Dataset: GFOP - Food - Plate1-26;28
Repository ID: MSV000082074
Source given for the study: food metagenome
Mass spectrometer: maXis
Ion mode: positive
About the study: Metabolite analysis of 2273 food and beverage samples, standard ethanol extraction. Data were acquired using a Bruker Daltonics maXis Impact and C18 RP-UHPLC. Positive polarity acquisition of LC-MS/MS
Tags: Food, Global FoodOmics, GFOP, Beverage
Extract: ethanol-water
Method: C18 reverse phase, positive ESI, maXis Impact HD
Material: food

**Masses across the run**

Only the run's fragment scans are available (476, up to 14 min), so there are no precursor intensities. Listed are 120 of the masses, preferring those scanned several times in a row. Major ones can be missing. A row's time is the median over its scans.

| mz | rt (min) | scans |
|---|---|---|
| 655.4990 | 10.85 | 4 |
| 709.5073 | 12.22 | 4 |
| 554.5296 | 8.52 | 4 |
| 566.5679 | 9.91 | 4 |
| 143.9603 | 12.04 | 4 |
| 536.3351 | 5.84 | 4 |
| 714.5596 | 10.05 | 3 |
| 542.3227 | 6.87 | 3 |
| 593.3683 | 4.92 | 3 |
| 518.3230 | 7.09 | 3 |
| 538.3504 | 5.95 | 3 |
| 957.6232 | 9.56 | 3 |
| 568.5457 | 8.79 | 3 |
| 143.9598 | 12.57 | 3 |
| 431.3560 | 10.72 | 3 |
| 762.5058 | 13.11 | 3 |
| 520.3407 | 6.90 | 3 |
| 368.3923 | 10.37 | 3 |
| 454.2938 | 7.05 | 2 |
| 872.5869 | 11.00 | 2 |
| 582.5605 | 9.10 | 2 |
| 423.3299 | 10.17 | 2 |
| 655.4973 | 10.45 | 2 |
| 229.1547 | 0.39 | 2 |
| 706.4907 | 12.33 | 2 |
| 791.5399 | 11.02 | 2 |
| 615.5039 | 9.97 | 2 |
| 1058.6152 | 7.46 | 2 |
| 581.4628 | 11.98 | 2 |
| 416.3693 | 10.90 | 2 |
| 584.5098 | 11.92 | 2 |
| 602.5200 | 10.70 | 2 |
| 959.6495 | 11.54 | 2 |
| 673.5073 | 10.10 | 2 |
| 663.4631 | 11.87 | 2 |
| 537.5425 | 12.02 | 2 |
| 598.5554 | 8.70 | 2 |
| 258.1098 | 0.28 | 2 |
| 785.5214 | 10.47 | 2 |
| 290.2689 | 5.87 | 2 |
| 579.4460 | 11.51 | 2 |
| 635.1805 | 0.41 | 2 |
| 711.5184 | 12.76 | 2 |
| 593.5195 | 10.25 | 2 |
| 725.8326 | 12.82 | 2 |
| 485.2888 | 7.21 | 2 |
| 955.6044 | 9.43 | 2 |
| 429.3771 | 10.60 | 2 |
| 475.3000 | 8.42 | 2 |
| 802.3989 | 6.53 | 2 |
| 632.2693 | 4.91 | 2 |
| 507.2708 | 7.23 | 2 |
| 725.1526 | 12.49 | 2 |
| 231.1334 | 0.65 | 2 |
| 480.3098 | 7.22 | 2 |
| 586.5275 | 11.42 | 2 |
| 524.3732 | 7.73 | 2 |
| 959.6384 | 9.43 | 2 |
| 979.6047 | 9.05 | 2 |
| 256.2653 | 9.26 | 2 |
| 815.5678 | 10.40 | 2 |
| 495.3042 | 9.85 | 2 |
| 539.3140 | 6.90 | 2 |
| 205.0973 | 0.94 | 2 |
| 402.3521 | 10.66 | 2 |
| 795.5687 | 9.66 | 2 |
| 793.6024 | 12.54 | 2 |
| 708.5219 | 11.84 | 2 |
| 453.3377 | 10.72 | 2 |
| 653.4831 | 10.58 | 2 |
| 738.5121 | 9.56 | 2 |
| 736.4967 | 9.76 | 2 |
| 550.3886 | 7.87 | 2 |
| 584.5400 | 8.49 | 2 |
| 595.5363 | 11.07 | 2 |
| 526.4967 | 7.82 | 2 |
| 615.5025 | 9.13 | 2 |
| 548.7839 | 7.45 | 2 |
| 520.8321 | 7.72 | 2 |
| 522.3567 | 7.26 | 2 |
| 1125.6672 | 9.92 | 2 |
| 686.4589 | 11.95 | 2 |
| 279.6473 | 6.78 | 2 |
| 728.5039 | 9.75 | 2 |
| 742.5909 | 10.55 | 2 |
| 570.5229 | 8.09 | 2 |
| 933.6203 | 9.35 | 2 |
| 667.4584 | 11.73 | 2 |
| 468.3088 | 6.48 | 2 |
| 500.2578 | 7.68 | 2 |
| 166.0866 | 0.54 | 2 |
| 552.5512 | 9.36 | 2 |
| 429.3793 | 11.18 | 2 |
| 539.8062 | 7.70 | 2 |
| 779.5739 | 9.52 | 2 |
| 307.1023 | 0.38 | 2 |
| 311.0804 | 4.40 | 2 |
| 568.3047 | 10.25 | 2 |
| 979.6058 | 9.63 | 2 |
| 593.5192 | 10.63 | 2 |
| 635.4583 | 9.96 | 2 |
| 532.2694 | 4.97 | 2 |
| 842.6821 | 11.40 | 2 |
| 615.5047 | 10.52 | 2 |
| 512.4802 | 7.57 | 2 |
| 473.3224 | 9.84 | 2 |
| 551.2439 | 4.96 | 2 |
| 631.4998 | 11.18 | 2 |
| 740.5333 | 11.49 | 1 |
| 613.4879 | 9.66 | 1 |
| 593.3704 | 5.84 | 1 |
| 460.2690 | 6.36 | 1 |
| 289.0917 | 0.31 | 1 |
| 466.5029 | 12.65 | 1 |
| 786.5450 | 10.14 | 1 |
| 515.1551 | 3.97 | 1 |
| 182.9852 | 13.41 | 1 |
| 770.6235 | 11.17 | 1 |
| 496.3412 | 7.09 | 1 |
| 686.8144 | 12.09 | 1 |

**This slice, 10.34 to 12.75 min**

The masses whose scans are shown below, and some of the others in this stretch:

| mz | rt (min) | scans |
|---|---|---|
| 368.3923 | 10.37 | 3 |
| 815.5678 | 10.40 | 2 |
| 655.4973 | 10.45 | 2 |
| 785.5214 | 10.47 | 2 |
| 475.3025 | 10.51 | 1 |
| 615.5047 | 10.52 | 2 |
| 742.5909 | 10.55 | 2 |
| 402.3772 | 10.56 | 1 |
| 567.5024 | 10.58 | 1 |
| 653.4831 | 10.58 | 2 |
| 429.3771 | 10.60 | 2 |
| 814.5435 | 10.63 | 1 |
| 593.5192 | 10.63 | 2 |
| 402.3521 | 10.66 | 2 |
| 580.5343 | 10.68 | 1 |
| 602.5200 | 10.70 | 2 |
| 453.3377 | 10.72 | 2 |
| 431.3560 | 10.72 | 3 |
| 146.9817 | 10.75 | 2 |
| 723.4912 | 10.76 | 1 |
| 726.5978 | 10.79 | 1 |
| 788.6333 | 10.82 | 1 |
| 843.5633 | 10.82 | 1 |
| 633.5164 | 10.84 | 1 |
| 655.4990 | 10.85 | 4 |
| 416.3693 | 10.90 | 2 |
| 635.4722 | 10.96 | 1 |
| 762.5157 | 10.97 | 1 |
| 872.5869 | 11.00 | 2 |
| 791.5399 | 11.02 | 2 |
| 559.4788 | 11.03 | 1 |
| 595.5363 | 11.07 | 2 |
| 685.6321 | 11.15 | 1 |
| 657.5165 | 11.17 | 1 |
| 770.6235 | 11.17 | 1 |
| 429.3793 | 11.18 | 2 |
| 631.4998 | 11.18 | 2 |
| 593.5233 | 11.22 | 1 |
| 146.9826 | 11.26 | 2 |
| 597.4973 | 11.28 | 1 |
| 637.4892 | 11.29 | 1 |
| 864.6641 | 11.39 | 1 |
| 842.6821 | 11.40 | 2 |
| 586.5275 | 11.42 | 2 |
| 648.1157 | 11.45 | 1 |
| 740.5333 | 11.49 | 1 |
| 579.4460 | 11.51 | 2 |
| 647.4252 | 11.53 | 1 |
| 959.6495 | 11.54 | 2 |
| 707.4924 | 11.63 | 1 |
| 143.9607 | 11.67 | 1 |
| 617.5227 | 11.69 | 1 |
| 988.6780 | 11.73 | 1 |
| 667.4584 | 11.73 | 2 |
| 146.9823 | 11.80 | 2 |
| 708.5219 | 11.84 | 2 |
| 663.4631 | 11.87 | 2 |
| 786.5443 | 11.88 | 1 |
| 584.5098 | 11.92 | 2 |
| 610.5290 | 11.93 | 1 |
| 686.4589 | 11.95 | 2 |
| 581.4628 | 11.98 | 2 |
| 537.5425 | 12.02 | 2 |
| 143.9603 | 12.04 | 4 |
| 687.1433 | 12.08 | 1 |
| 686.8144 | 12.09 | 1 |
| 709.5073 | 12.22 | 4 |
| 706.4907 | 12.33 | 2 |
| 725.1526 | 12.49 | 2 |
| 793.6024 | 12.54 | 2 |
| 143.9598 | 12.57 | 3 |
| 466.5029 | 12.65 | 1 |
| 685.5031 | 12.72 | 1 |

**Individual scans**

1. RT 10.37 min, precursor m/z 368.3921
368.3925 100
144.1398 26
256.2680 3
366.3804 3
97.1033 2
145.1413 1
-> C24H50NO+; most likely C24H49NO as [M+H]+. No structure assigned. This scan alone may not settle the call. Estimated probability 0.74.
Assigned peaks:
- 368.3925: precursor
- 144.1398: C8H18NO+
Candidates, with the chance of each:
- N-hexadecyloctanamide, CCCCCCCCCCCCCCCCNC(=O)CCCCCCC as [M+H]+ (0.09)
- cethexonium, CCCCCCCCCCCCCCCC[N+](C)(C)C1CCCCC1O as [M]+ (0.03)
- not listed (0.88)

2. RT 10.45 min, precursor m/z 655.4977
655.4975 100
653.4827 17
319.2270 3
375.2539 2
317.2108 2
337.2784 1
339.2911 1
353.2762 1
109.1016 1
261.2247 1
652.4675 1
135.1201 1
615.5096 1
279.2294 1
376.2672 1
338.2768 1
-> Best ion formula, uncertain: C39H68NaO6+.

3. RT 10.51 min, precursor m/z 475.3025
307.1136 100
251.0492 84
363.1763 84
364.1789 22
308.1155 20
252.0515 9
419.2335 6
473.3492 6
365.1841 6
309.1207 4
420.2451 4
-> C28H44O4P+; most likely C28H43O4P as [M+H]+. No structure assigned.

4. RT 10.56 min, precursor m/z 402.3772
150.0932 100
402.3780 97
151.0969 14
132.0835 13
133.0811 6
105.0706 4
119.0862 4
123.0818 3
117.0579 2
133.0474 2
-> Best ion formula, uncertain: C27H48NO+. This scan alone may not settle the call. Estimated probability 0.69.
Assigned peaks:
- 402.3780: precursor
- 150.0932: C9H12NO+
- 119.0862: C9H11+
- 105.0706: C8H9+
Candidates for C27H47NO [M+H]+, with the chance of each:
- N-octadecyl-3-phenylpropanamide, CCCCCCCCCCCCCCCCCCNC(=O)CCc1ccccc1 (0.11)
- CCCCCCCCCCCCCCCCCCNC(=O)c1ccc(CC)cc1 (in silico) (0.07)
- not listed (0.82)

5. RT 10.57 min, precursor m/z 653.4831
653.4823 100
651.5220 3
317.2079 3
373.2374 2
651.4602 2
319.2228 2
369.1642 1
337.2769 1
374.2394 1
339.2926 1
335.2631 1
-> Best ion formula, uncertain: C39H66NaO6+. This scan alone may not settle the call. Estimated probability 0.68.
Assigned peaks:
- 653.4823: precursor
- 339.2926: C21H39O3+
- 337.2769: C21H37O3+
- 319.2228: C18H32NaO3+
- 317.2079: C18H30NaO3+

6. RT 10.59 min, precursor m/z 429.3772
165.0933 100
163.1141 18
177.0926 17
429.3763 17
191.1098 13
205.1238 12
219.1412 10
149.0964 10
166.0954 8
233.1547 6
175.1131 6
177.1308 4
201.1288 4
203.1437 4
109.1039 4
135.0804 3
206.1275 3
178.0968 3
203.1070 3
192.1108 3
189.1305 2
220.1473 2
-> Best ion formula, uncertain: C29H49O2+. This scan alone may not settle the call. Much of the strong signal is not assigned to this ion.

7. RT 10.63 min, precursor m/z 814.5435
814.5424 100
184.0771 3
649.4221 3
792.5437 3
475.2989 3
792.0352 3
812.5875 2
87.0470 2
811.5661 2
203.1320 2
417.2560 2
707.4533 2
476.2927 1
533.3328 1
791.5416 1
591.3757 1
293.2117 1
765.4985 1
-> Best ion formula, uncertain: C47H77NO8P+. This scan alone may not settle the call.

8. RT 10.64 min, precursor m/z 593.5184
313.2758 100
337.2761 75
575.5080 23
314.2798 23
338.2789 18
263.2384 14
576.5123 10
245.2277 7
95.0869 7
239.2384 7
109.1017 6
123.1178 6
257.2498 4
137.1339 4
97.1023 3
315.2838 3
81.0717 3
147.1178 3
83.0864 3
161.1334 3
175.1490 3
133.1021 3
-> Best ion formula, uncertain: C37H69O5+.
Assigned peaks:
- 575.5080: C37H67O4+
- 337.2761: C21H37O3+
- 313.2758: C19H37O3+
- 263.2384: C18H31O+
- 257.2498: C16H33O2+
- 245.2277: C18H29+
- 239.2384: C16H31O+
- 137.1339: C10H17+
- 123.1178: C9H15+
- 109.1017: C8H13+
- 95.0869: C7H11+

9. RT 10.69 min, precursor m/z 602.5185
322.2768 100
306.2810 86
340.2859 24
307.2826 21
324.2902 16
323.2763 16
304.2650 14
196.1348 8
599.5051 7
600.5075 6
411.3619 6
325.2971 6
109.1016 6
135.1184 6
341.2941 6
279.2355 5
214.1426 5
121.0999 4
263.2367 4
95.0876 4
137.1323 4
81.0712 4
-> By mass alone: 135.1184 C10H15+, 109.1016 C8H13+. No confident formula. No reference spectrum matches.

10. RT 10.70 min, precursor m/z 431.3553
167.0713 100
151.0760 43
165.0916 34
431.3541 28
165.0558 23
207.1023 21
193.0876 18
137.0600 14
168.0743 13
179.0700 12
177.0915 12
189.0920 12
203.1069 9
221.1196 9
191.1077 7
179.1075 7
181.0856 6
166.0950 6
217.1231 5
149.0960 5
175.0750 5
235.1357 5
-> Best ion formula, uncertain: C28H47O3+. This scan alone may not settle the call. Estimated probability 0.62.
Assigned peaks:
- 431.3541: precursor
- 235.1357: C14H19O3+
- 221.1196: C13H17O3+
- 217.1231: C14H17O2+
- 207.1023: C12H15O3+
- 203.1069: C13H15O2+
- 193.0876: C11H13O3+
- 191.1077: C12H15O2+
- 189.0920: C12H13O2+
- 181.0856: C10H13O3+
- 179.1075: C11H15O2+
- 179.0700: C10H11O3+
- 177.0915: C11H13O2+
- 175.0750: C11H11O2+
- 167.0713: C9H11O3+
- 165.0916: C10H13O2+
- 165.0558: C9H9O3+
- 151.0760: C9H11O2+
- 149.0960: C10H13O+
- 137.0600: C8H9O2+
Candidates for C28H46O3 [M+H]+, with the chance of each:
- CC1=C(C)C2=C(CCC(C)(CCCC(C)CCCC(C)CCCC(C)C)O2)C(=O)C1=O (0.06)
- CC(=CCC1=C(O)C(C)=C(C)C(=O)C1=O)CCCC(C)CCCC(C)CCCC(C)C (0.03)
- Cc1c(O)cc2c(c1C)OC(C)(CCCC(C)CCCC(C)CCCC(C)C)CC2=O (0.03)
- not listed (0.88)

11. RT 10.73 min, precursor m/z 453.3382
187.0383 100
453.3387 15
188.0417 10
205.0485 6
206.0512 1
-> Best ion formula, uncertain: C28H46NaO3+.

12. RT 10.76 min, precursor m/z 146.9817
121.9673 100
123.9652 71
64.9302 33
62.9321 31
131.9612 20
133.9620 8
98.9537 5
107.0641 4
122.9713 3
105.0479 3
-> Likely inorganic or metal-containing ion. Estimated probability 0.80.

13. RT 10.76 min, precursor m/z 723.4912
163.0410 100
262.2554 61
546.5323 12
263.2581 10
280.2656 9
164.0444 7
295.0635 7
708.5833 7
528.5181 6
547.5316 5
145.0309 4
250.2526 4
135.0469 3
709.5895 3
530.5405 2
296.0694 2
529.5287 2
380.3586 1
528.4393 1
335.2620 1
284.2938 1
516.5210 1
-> Best ion formula, uncertain: C41H72O8P+. This ion alone may not settle the call. Much of the strong signal is not assigned to this ion.

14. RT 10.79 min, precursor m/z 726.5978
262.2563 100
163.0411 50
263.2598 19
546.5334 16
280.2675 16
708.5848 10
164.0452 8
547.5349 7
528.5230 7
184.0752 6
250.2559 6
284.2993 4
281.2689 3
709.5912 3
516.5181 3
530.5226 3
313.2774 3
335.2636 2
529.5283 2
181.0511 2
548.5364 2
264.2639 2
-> Composition C42H80NO8+; not identified further. Much of the strong signal is not assigned to this ion.

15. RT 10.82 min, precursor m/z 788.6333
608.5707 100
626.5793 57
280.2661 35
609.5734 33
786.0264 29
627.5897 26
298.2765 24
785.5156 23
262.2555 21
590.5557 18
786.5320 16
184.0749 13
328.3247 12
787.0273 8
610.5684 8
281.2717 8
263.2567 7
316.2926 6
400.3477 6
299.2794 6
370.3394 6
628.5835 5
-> Tentatively the lipid HexCer 38:1;O4 (C44H85NO10, [M+H]+). Estimated probability 0.60.
Assigned peaks:
- 627.5897: C39H79O5+
- 626.5793: C38H76NO5+
- 590.5557: C38H72NO3+
- 328.3247: C20H42NO2+
- 298.2765: C18H36NO2+
- 280.2661: C18H34NO+
- 262.2555: C18H32N+
- 184.0749: C12H10NO+

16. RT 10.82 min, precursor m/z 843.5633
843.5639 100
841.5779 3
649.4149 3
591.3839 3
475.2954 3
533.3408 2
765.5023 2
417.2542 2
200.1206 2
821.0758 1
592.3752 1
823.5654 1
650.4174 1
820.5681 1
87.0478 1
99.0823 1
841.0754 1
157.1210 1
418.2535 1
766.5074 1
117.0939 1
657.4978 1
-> Best ion formula, uncertain: C46H81N2NaO8P+. This ion alone may not settle the call. Estimated probability 0.67.

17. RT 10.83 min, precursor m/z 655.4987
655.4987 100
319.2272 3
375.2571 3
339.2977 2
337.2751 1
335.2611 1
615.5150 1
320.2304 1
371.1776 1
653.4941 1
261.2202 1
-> Best ion formula, uncertain: C39H68NaO6+. This scan alone may not settle the call. Estimated probability 0.66.
Assigned peaks:
- 375.2571: C23H35O4+
- 335.2611: C21H35O3+

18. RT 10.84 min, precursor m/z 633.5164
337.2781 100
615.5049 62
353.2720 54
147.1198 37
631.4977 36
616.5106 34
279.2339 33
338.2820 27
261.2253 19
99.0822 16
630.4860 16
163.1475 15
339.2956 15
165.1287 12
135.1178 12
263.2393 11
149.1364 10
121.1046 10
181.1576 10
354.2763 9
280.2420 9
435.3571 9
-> Best ion formula, uncertain: C39H69O6+. This scan alone may not settle the call.

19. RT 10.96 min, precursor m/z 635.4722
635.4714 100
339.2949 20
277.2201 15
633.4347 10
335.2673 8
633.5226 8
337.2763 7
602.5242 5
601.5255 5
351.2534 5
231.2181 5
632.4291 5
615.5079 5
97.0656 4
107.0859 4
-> Best ion formula, uncertain: C39H64NaO5+. This scan alone may not settle the call.

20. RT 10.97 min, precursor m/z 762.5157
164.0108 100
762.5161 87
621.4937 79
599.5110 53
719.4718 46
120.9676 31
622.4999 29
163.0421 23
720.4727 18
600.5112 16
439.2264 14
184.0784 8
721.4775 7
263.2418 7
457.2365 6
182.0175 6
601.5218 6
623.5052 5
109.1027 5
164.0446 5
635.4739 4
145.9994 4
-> Losses from the precursor: C2H8NO4P to 621.4937. By mass alone: 109.1027 C8H13+. No confident formula. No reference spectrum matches.

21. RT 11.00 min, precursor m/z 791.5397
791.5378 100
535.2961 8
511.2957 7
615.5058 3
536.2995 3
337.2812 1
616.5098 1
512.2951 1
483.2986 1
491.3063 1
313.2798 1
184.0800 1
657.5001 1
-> Best ion formula, uncertain: C44H80KO9+. This ion alone may not settle the call.

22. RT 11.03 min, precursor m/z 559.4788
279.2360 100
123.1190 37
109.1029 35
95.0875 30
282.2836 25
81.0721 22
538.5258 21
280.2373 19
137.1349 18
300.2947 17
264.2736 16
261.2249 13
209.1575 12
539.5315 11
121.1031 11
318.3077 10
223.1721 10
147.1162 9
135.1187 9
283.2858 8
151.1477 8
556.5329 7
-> By mass alone: 109.1029 C8H13+. No confident formula. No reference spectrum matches.

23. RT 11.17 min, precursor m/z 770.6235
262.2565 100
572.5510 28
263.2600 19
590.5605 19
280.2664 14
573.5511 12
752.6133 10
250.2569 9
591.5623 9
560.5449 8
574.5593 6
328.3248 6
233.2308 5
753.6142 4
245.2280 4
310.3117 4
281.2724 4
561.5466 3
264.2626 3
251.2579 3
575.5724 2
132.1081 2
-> Composition C44H84NO9+; not identified further.

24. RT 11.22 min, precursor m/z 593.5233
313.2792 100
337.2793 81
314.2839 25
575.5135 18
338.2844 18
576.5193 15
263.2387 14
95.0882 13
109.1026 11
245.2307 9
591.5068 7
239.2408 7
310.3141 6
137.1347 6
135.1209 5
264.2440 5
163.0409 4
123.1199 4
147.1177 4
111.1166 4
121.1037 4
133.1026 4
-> Losses from the precursor: H2O to 575.5135. By mass alone: 109.1026 C8H13+. No confident formula. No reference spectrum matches.

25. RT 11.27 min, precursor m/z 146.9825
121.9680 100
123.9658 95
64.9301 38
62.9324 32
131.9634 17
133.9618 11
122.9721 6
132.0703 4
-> Likely inorganic or metal-containing ion. Estimated probability 0.80.

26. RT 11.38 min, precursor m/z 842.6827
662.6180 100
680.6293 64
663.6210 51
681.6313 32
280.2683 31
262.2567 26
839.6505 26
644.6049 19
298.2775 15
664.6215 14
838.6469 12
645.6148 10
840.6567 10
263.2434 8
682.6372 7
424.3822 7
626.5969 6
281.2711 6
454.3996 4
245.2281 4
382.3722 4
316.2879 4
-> Losses from the precursor: C6H10O5 to 680.6293, C6H12O6 to 662.6180. No confident formula. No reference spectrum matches.

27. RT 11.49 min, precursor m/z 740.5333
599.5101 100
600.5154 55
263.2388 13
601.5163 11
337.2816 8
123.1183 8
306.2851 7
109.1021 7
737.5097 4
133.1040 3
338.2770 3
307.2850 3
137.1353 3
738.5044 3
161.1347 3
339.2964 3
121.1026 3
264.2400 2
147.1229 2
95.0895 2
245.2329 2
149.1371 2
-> Losses from the precursor: C2H8NO4P to 599.5101. By mass alone: 123.1183 C9H15+, 109.1021 C8H13+. No confident formula. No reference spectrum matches.

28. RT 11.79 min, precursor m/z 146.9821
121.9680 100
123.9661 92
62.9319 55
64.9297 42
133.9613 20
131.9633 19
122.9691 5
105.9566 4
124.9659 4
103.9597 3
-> Likely inorganic or metal-containing ion. Estimated probability 0.80.

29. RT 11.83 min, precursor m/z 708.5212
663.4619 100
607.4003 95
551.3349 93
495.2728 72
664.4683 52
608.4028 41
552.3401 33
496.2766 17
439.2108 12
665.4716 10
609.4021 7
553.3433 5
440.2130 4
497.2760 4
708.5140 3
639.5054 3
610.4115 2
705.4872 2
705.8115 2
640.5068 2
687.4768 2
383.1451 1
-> Losses from the precursor: C2H7N to 663.4619. Ranked ion formulas (unconfirmed): C37H75NO9P+ 0.34. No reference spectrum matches.

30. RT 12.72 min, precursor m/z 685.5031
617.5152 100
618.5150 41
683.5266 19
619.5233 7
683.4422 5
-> Ranked ion formulas (unconfirmed): C46H69O2S+ 0.17. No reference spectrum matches.

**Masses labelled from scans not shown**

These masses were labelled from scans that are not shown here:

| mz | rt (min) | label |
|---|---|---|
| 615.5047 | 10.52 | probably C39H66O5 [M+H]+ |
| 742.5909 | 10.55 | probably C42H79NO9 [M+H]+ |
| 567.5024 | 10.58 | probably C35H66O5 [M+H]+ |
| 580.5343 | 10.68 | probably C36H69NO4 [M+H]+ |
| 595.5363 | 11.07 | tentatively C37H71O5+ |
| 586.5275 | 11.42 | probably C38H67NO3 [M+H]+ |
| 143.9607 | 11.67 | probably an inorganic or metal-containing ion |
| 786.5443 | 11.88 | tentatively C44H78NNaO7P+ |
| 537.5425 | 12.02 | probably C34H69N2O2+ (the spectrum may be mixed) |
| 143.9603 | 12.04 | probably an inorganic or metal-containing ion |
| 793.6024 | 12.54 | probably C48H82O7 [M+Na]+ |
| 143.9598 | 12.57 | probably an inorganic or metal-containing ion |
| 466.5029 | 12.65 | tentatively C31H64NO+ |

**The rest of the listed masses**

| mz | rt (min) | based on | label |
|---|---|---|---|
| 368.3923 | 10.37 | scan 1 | probably C24H49NO [M+H]+ |
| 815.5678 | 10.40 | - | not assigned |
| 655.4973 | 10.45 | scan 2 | tentatively C39H68NaO6+ |
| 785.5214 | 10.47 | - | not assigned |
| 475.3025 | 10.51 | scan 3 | probably C28H43O4P [M+H]+ |
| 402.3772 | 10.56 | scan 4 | tentatively C27H48NO+ |
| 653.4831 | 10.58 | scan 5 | tentatively C39H66NaO6+ |
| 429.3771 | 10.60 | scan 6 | tentatively C29H49O2+ (the spectrum may be mixed) |
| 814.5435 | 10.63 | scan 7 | tentatively C47H77NO8P+ |
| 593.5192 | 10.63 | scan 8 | tentatively C37H69O5+ |
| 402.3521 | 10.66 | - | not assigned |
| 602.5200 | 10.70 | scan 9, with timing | probably [M+Na]+ of the molecule that gives 580.5343 (C36H69NO4) |
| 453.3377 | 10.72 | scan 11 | tentatively C28H46NaO3+ |
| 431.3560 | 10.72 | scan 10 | tentatively C28H47O3+ |
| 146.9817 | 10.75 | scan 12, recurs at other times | probably an inorganic or metal-containing ion (perhaps background, or a peak's tail) |
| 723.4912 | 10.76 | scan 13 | tentatively C41H72O8P+ (the spectrum may be mixed) |
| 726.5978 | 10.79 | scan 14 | probably C42H80NO8+ (the spectrum may be mixed) |
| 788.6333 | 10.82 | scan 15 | tentatively HexCer 38:1;O4, C44H85NO10 [M+H]+ |
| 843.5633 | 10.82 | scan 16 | tentatively C46H81N2NaO8P+ |
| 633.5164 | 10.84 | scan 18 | tentatively C39H69O6+ |
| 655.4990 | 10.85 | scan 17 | tentatively C39H68NaO6+ |
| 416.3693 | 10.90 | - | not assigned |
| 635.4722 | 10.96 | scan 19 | tentatively C39H64NaO5+ |
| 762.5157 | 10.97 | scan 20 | not assigned |
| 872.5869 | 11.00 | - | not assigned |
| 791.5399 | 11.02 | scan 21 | tentatively C44H80KO9+ |
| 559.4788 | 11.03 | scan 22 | not assigned |
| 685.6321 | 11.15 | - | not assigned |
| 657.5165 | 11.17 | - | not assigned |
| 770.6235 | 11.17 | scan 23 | probably C44H84NO9+ |
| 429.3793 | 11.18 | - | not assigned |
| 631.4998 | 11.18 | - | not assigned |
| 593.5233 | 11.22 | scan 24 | not assigned |
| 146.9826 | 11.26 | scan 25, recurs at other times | probably an inorganic or metal-containing ion (perhaps background, or a peak's tail) |
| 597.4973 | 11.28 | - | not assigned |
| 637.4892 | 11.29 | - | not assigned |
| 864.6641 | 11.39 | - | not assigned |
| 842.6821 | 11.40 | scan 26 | not assigned |
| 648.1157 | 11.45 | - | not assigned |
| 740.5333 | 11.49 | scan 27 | not assigned |
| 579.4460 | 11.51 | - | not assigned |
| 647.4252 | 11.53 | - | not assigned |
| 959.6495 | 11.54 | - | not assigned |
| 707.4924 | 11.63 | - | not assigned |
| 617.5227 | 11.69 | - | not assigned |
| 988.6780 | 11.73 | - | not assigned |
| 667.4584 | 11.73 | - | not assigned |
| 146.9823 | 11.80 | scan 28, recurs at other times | probably an inorganic or metal-containing ion (perhaps background, or a peak's tail) |
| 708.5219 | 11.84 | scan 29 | not assigned |
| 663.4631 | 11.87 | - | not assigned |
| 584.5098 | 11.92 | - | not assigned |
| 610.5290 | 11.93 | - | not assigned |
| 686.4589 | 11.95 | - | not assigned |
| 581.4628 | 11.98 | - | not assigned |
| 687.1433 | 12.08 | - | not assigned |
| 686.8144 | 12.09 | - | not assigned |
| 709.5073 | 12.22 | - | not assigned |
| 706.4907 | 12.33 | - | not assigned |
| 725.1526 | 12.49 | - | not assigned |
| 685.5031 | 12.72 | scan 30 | not assigned |

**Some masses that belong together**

- At 10.68 min, 2 masses probably come from one molecule, C36H69NO4: 580.5343 [M+H]+ and 602.5200 [M+Na]+.